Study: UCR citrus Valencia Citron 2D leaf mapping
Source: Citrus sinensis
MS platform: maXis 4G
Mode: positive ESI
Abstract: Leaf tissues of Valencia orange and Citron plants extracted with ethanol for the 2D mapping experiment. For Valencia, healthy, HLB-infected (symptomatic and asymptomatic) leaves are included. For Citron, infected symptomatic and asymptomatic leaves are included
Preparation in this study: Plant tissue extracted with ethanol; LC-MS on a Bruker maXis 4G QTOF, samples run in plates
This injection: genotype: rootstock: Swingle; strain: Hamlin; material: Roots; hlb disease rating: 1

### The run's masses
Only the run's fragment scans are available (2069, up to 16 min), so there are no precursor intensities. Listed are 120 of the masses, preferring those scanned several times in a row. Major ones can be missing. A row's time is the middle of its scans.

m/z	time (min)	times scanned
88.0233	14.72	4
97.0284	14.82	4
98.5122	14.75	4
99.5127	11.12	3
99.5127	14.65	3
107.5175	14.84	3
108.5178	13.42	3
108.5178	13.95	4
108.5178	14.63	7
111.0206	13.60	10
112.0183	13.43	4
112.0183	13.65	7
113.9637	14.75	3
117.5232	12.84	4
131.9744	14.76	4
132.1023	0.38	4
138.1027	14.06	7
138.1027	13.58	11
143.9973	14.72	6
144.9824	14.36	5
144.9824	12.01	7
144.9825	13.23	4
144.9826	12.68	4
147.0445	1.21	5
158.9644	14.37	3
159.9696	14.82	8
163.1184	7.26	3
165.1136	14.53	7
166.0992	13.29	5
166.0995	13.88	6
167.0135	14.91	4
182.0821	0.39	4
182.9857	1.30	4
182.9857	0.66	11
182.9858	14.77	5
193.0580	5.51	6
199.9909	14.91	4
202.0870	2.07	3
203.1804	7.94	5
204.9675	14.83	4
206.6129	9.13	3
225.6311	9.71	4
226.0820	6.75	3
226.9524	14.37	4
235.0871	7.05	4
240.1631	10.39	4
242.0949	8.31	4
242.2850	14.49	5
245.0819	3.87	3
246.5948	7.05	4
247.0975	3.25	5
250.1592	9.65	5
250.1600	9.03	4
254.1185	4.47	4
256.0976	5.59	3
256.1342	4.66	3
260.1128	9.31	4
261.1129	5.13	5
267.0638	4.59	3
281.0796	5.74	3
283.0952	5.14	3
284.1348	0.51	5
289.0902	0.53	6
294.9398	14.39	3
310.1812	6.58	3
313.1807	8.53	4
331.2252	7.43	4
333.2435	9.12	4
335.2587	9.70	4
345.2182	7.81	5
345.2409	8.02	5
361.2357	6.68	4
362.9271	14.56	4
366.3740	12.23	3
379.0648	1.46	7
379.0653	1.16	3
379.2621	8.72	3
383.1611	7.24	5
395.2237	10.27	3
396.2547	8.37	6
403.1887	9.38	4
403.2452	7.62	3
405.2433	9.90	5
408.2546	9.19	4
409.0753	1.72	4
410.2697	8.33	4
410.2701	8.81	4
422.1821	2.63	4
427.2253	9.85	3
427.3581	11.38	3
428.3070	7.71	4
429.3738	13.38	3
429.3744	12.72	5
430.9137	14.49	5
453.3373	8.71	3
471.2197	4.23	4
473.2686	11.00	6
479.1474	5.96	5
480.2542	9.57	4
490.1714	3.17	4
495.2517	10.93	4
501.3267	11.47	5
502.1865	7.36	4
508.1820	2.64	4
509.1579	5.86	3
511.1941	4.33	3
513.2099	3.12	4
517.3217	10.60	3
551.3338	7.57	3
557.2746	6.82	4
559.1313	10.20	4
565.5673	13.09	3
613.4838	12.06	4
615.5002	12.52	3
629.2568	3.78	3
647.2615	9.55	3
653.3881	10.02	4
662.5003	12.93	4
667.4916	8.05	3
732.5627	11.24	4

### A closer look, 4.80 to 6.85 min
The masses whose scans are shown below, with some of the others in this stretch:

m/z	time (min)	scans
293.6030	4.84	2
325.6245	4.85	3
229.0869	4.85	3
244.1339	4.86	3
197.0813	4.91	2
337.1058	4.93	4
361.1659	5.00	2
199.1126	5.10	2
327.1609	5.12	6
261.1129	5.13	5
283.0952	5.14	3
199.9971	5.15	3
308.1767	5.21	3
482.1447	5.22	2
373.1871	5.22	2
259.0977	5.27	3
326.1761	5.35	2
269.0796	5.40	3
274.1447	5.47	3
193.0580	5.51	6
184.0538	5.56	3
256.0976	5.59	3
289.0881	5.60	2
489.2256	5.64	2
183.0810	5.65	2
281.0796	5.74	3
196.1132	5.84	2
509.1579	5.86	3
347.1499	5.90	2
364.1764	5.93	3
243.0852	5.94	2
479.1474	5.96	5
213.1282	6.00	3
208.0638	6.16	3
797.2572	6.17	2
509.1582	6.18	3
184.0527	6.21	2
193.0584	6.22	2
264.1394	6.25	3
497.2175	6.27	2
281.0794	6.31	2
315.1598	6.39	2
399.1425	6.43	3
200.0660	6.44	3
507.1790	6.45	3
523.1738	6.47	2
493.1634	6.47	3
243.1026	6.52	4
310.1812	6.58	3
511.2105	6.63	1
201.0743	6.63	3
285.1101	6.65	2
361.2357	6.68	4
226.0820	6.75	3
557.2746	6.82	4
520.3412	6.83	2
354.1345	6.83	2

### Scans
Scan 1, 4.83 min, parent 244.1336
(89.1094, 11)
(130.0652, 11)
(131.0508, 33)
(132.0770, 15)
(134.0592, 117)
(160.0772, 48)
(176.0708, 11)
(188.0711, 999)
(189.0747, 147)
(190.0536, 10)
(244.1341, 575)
Ion C15H18NO2+, likely [M+H]+ of C15H17NO2; structure open. A better scan would help confirm this.
Peaks:
- 188.0711 C11H10NO2+
- 244.1341 C15H18NO2+ precursor

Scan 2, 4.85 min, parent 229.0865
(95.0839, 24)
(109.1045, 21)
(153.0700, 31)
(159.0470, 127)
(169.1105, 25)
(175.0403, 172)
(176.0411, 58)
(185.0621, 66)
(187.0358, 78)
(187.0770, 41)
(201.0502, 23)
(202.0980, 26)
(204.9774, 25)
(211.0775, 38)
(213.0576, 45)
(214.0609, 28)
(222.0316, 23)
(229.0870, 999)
The ion is C14H13O3+. A better scan would help confirm this.

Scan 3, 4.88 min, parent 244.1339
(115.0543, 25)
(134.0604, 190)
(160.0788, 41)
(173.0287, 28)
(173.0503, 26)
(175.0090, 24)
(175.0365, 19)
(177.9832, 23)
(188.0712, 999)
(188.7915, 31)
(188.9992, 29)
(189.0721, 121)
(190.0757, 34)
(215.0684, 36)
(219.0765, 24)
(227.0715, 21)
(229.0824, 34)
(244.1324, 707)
Ion C15H18NO2+, likely [M+H]+ of C15H17NO2; structure open. A better scan would help confirm this.
Peaks:
- 134.0604 C8H8NO+
- 188.0712 C11H10NO2+
- 244.1324 C15H18NO2+ precursor

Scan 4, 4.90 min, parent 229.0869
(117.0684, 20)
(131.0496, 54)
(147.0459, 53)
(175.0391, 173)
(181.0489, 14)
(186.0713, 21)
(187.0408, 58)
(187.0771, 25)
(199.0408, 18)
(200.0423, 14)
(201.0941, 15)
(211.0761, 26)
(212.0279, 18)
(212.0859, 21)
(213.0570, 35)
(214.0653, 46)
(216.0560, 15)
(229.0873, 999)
The ion is C14H13O3+.

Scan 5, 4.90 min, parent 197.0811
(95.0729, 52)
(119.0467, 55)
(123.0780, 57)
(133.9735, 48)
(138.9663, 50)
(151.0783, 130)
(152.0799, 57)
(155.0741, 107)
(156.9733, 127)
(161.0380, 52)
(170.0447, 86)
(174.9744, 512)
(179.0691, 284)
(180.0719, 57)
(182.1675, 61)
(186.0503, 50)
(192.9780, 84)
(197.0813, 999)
The ion is C10H13O4+.

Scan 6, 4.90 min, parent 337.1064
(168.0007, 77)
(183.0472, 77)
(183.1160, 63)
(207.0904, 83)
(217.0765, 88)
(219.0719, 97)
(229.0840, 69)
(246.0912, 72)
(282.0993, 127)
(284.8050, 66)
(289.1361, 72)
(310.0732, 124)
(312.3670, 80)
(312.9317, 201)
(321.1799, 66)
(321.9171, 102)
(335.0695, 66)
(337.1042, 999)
Tentative composition C18H18NaO5+. Another ion of the same compound would help confirm this.

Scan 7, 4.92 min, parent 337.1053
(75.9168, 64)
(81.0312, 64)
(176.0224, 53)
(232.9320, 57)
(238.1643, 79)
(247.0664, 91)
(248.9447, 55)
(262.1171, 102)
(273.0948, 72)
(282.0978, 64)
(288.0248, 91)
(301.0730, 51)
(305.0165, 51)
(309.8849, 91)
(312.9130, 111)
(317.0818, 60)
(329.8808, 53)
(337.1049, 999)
Tentative composition C18H18NaO5+. Another ion of the same compound would help confirm this.

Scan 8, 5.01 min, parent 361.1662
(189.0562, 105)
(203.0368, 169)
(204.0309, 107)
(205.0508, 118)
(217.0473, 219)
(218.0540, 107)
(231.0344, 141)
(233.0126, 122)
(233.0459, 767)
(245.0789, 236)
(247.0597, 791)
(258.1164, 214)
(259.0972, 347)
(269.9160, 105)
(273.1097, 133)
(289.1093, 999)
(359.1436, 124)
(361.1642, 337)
Ion C20H25O6+, likely [M+H]+ of C20H24O6; structure open.
Peaks:
- 189.0562 C11H9O3+
- 205.0508 C11H9O4+
- 233.0459 C12H9O5+
- 247.0597 C13H11O5+
- 259.0972 C15H15O4+
- 289.1093 C16H17O5+
- 361.1642 C20H25O6+ precursor
Ranked candidates for C20H24O6 [M+H]+:
- C=CC(C)(C)c1c2c(c(OC)c3ccc(=O)oc13)C(O)C(O)C(C)(C)O2 (11%)
- Cc1cc(=O)c2c3c(c4c(c2o1)C(O)C(O)C(C)(C)O4)CCC(C)(C)O3 (in silico) (4%)
- C=C(C)C(O)Cc1c(O)c(CC=C(C)C)c2oc(CO)cc(=O)c2c1O (in silico) (3%)
- not listed (82%)

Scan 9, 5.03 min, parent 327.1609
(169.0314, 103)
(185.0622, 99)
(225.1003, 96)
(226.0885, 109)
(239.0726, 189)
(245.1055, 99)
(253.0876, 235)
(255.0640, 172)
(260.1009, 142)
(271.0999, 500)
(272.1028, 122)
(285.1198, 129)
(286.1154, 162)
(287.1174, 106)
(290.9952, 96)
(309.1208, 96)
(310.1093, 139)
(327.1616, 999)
The ion is C20H23O4+. A better scan would help confirm this.

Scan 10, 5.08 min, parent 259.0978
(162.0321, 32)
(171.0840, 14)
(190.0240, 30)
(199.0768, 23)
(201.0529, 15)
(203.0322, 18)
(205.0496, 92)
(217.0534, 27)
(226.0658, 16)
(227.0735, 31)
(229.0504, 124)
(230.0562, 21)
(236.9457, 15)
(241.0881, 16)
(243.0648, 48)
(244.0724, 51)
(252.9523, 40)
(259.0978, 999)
The ion is C15H15O4+. Class: Coumarins and derivatives.
Peaks:
- 162.0321 C9H6O3+•
- 199.0768 C13H11O2+
- 205.0496 C11H9O4+
- 229.0504 C13H9O4+
- 243.0648 C14H11O4+
- 244.0724 C14H12O4+•
- 259.0978 C15H15O4+ precursor
Ranked candidates for C15H14O4 [M+H]+:
- Luvangetin, COc1c2c(cc3ccc(=O)oc13)C=CC(C)(C)O2 (5%)
- Xanthoxyletin, COc1c2c(cc3oc(=O)ccc13)OC(C)(C)C=C2 (5%)
- Alloxanthoxyletin, COc1cc2oc(=O)ccc2c2c1C=CC(C)(C)O2 (5%)
- 5-methoxy-2,2-dimethylpyrano[3,2-h]chromen-9-one, COc1cc2ccc(=O)oc2c2c1C=CC(C)(C)O2 (3%)
- not listed (82%)

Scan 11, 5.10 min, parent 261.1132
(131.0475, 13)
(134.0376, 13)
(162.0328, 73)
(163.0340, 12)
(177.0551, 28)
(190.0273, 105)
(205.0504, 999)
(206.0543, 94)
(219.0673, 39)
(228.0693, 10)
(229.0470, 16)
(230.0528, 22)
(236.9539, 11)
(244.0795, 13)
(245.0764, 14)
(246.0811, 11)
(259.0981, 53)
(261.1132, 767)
Ion C15H17O4+, likely [M+H]+ of C15H16O4; structure open. Class: Coumarins and derivatives.
Peaks:
- 190.0273 C10H6O4+•
- 205.0504 C11H9O4+
- 261.1132 C15H17O4+ precursor

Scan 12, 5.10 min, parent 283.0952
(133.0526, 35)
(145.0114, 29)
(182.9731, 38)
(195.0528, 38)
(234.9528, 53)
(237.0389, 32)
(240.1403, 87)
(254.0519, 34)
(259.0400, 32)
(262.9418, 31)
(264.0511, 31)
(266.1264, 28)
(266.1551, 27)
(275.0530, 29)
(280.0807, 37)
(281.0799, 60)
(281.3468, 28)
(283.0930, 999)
Comes out with scan 11, and the two masses fit one molecule, C15H16O4, as [M+H]+ there and [M+Na]+ here. That would make the ion C15H16NaO4+.

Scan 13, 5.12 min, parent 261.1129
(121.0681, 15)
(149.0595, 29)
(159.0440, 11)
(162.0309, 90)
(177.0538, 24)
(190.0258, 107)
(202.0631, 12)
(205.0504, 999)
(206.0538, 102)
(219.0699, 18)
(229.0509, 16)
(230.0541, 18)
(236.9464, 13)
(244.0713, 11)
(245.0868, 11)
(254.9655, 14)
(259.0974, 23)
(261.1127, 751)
Ion C15H17O4+, likely [M+H]+ of C15H16O4; structure open. Class: Coumarins and derivatives.
Peaks:
- 190.0258 C10H6O4+•
- 205.0504 C11H9O4+
- 261.1127 C15H17O4+ precursor

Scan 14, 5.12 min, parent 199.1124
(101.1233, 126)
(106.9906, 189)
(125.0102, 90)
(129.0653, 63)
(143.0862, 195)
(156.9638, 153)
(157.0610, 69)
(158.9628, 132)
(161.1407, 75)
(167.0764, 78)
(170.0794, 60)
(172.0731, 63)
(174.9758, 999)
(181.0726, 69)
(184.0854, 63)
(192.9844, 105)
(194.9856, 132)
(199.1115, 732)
Tentative composition C14H15O+. A better scan would help confirm this. Some main peaks are unassigned, so the spectrum may be mixed.

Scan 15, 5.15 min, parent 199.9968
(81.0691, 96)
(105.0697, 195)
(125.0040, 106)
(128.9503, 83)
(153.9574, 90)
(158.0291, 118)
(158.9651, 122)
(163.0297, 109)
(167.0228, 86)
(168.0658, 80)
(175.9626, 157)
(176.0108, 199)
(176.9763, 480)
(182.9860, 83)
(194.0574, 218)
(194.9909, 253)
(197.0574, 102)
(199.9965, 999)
Not annotated.

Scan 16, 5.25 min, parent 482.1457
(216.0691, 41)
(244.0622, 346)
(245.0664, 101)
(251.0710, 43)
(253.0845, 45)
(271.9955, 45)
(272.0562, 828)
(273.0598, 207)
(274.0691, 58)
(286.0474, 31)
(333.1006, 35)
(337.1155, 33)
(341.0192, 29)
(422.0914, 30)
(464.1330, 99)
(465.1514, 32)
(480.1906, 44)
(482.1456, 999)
Ion C25H24NO9+, likely [M+H]+ of C25H23NO9; structure open.
Peaks:
- 244.0622 C13H10NO4+
- 251.0710 C16H11O3+
- 272.0562 C14H10NO5+
- 464.1330 C25H22NO8+
- 482.1456 C25H24NO9+ precursor

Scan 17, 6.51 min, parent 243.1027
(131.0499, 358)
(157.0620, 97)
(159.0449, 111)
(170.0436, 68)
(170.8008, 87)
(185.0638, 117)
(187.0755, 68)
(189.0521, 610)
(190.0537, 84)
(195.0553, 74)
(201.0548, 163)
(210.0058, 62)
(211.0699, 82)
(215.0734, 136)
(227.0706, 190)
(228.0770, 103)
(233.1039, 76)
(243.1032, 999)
The ion is C15H15O3+.

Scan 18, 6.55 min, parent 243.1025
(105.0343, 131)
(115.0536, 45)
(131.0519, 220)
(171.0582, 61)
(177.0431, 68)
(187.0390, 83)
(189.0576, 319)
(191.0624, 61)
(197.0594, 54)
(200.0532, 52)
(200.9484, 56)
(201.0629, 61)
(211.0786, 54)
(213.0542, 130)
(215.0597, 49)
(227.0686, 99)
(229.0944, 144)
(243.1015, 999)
Tentative composition C15H15O3+.

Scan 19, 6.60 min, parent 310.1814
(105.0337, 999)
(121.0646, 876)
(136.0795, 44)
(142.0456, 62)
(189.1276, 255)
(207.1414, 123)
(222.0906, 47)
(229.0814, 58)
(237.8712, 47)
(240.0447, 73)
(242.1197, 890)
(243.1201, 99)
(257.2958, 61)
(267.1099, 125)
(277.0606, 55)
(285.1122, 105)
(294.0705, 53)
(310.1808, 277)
The ion is C20H24NO2+. A better scan would help confirm this.
Peaks:
- 105.0337 C7H5O+
- 121.0646 C8H9O+
- 189.1276 C13H17O+
- 222.0906 C15H12NO+
- 242.1197 C15H16NO2+
- 310.1808 C20H24NO2+ precursor

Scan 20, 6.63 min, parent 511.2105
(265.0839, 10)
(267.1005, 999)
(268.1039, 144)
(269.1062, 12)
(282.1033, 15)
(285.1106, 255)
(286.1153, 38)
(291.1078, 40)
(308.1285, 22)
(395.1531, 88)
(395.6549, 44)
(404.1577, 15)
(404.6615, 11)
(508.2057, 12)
Tentative composition C30H32NaO6+.
Peaks:
- 267.1005 C15H16NaO3+
- 285.1106 C15H18NaO4+

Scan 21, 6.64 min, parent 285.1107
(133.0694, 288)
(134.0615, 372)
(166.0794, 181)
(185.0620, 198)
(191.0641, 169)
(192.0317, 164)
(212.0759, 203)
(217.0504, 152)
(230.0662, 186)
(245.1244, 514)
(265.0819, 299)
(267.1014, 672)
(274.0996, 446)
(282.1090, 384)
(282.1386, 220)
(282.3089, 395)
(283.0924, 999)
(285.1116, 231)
Tentative composition C15H18NaO4+. A better scan would help confirm this. Some main peaks are unassigned, so the spectrum may be mixed.

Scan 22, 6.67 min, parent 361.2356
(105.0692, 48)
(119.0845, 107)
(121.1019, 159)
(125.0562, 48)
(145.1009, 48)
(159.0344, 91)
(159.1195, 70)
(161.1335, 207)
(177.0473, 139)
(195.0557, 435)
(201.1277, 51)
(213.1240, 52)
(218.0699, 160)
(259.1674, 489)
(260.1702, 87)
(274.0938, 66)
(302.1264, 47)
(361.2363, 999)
Tentative composition C20H34NaO4+. A better scan would help confirm this.

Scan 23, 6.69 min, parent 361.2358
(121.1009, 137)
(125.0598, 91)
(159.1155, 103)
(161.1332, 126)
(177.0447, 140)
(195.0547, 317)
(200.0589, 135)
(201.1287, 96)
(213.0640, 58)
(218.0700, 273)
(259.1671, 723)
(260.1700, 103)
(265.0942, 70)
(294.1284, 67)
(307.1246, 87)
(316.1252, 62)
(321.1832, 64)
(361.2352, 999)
Ion C20H34NaO4+, likely [M+Na]+ of C20H34O4; structure open.
Peaks:
- 121.1009 C9H13+
- 125.0598 C7H9O2+
- 161.1332 C12H17+
- 259.1671 C15H24NaO2+
- 361.2352 C20H34NaO4+ precursor

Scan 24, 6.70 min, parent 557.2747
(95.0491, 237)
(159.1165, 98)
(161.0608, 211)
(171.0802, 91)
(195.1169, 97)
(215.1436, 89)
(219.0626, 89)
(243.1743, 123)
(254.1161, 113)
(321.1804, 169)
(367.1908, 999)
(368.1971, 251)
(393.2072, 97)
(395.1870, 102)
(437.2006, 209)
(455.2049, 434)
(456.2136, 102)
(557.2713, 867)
Tentative composition C29H42NaO9+.
Peaks:
- 95.0491 C6H7O+
- 159.1165 C12H15+
- 161.0608 C10H9O2+
- 171.0802 C12H11O+
- 195.1169 C15H15+
- 215.1436 C15H19O+
- 219.0626 C10H12NaO4+
- 243.1743 C17H23O+
- 254.1161 C13H18O5+•
- 393.2072 C23H30NaO4+
- 557.2713 C29H42NaO9+ precursor
Ranked candidates for C29H42O9 [M+Na]+:
- esculentin B, C=CC(C)=CCC1(C)C(C)C(O)C(O)C23C(=CC(OC(=O)CC(C)C)CC12)C(OC(C)=O)OC3OC(C)=O (14%)
- CCCC(=O)OC1CC23C(OC(C)=O)OC(OC(C)=O)C2C(C(=O)OC)CCC3C2(C)CC=CC(C)(C)C12 (in silico) (3%)
- not listed (83%)

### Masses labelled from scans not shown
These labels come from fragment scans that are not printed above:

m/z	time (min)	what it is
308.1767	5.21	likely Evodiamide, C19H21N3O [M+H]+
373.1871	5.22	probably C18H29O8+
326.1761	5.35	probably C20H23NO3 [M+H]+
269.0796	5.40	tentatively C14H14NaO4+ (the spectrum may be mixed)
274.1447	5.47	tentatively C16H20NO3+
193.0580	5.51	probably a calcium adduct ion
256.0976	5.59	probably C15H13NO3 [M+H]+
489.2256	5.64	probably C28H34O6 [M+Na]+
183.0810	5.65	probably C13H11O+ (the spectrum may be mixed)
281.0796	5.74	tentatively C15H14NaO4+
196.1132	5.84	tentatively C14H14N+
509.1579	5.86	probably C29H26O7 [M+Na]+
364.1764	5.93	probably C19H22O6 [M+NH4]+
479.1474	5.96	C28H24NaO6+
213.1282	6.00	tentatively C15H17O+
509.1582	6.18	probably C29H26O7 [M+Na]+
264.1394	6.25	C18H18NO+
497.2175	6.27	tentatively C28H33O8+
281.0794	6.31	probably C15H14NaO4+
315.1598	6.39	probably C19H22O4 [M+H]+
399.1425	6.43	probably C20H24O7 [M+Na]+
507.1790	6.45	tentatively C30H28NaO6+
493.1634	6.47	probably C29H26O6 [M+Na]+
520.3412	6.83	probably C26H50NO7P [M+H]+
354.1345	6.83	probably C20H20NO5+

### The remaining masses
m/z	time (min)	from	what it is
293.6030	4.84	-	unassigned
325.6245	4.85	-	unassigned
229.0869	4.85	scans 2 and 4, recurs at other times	probably C14H13O3+ (perhaps background, or a peak's tail)
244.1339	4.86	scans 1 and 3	probably C15H17NO2 [M+H]+
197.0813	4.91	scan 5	probably C10H13O4+
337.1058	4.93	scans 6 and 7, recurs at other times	tentatively C18H18NaO5+ (perhaps background, or a peak's tail)
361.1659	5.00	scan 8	probably C20H24O6 [M+H]+
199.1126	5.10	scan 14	tentatively C14H15O+ (the spectrum may be mixed)
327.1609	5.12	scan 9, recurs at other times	probably C20H23O4+ (perhaps background, or a peak's tail)
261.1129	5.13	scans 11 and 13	probably C15H16O4 [M+H]+
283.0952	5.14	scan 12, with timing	probably [M+Na]+ of the molecule that gives 261.1129 (C15H16O4)
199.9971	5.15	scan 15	unassigned
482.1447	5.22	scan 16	probably C25H23NO9 [M+H]+
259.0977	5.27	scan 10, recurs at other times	C15H15O4+ (perhaps background, or a peak's tail)
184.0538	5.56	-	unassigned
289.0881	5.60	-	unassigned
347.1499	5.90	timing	probably [M+H]+ of the molecule that gives 364.1764 (C19H22O6)
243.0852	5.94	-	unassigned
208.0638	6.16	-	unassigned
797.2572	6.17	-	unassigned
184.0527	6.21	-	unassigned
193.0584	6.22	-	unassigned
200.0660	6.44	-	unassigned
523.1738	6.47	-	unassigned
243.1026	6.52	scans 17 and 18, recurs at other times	probably C15H15O3+ (perhaps background, or a peak's tail)
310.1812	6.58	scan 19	probably C20H24NO2+
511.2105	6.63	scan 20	tentatively C30H32NaO6+
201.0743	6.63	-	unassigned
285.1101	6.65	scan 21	tentatively C15H18NaO4+ (the spectrum may be mixed)
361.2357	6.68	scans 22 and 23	probably C20H34O4 [M+Na]+
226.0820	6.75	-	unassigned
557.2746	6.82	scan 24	tentatively C29H42NaO9+

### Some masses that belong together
- At 5.13 min, 2 masses probably come from one molecule, C15H16O4: 261.1129 [M+H]+ and 283.0952 [M+Na]+.
- At 5.93 min, 2 masses probably come from one molecule, C19H22O6: 364.1764 [M+NH4]+ and 347.1499 [M+H]+.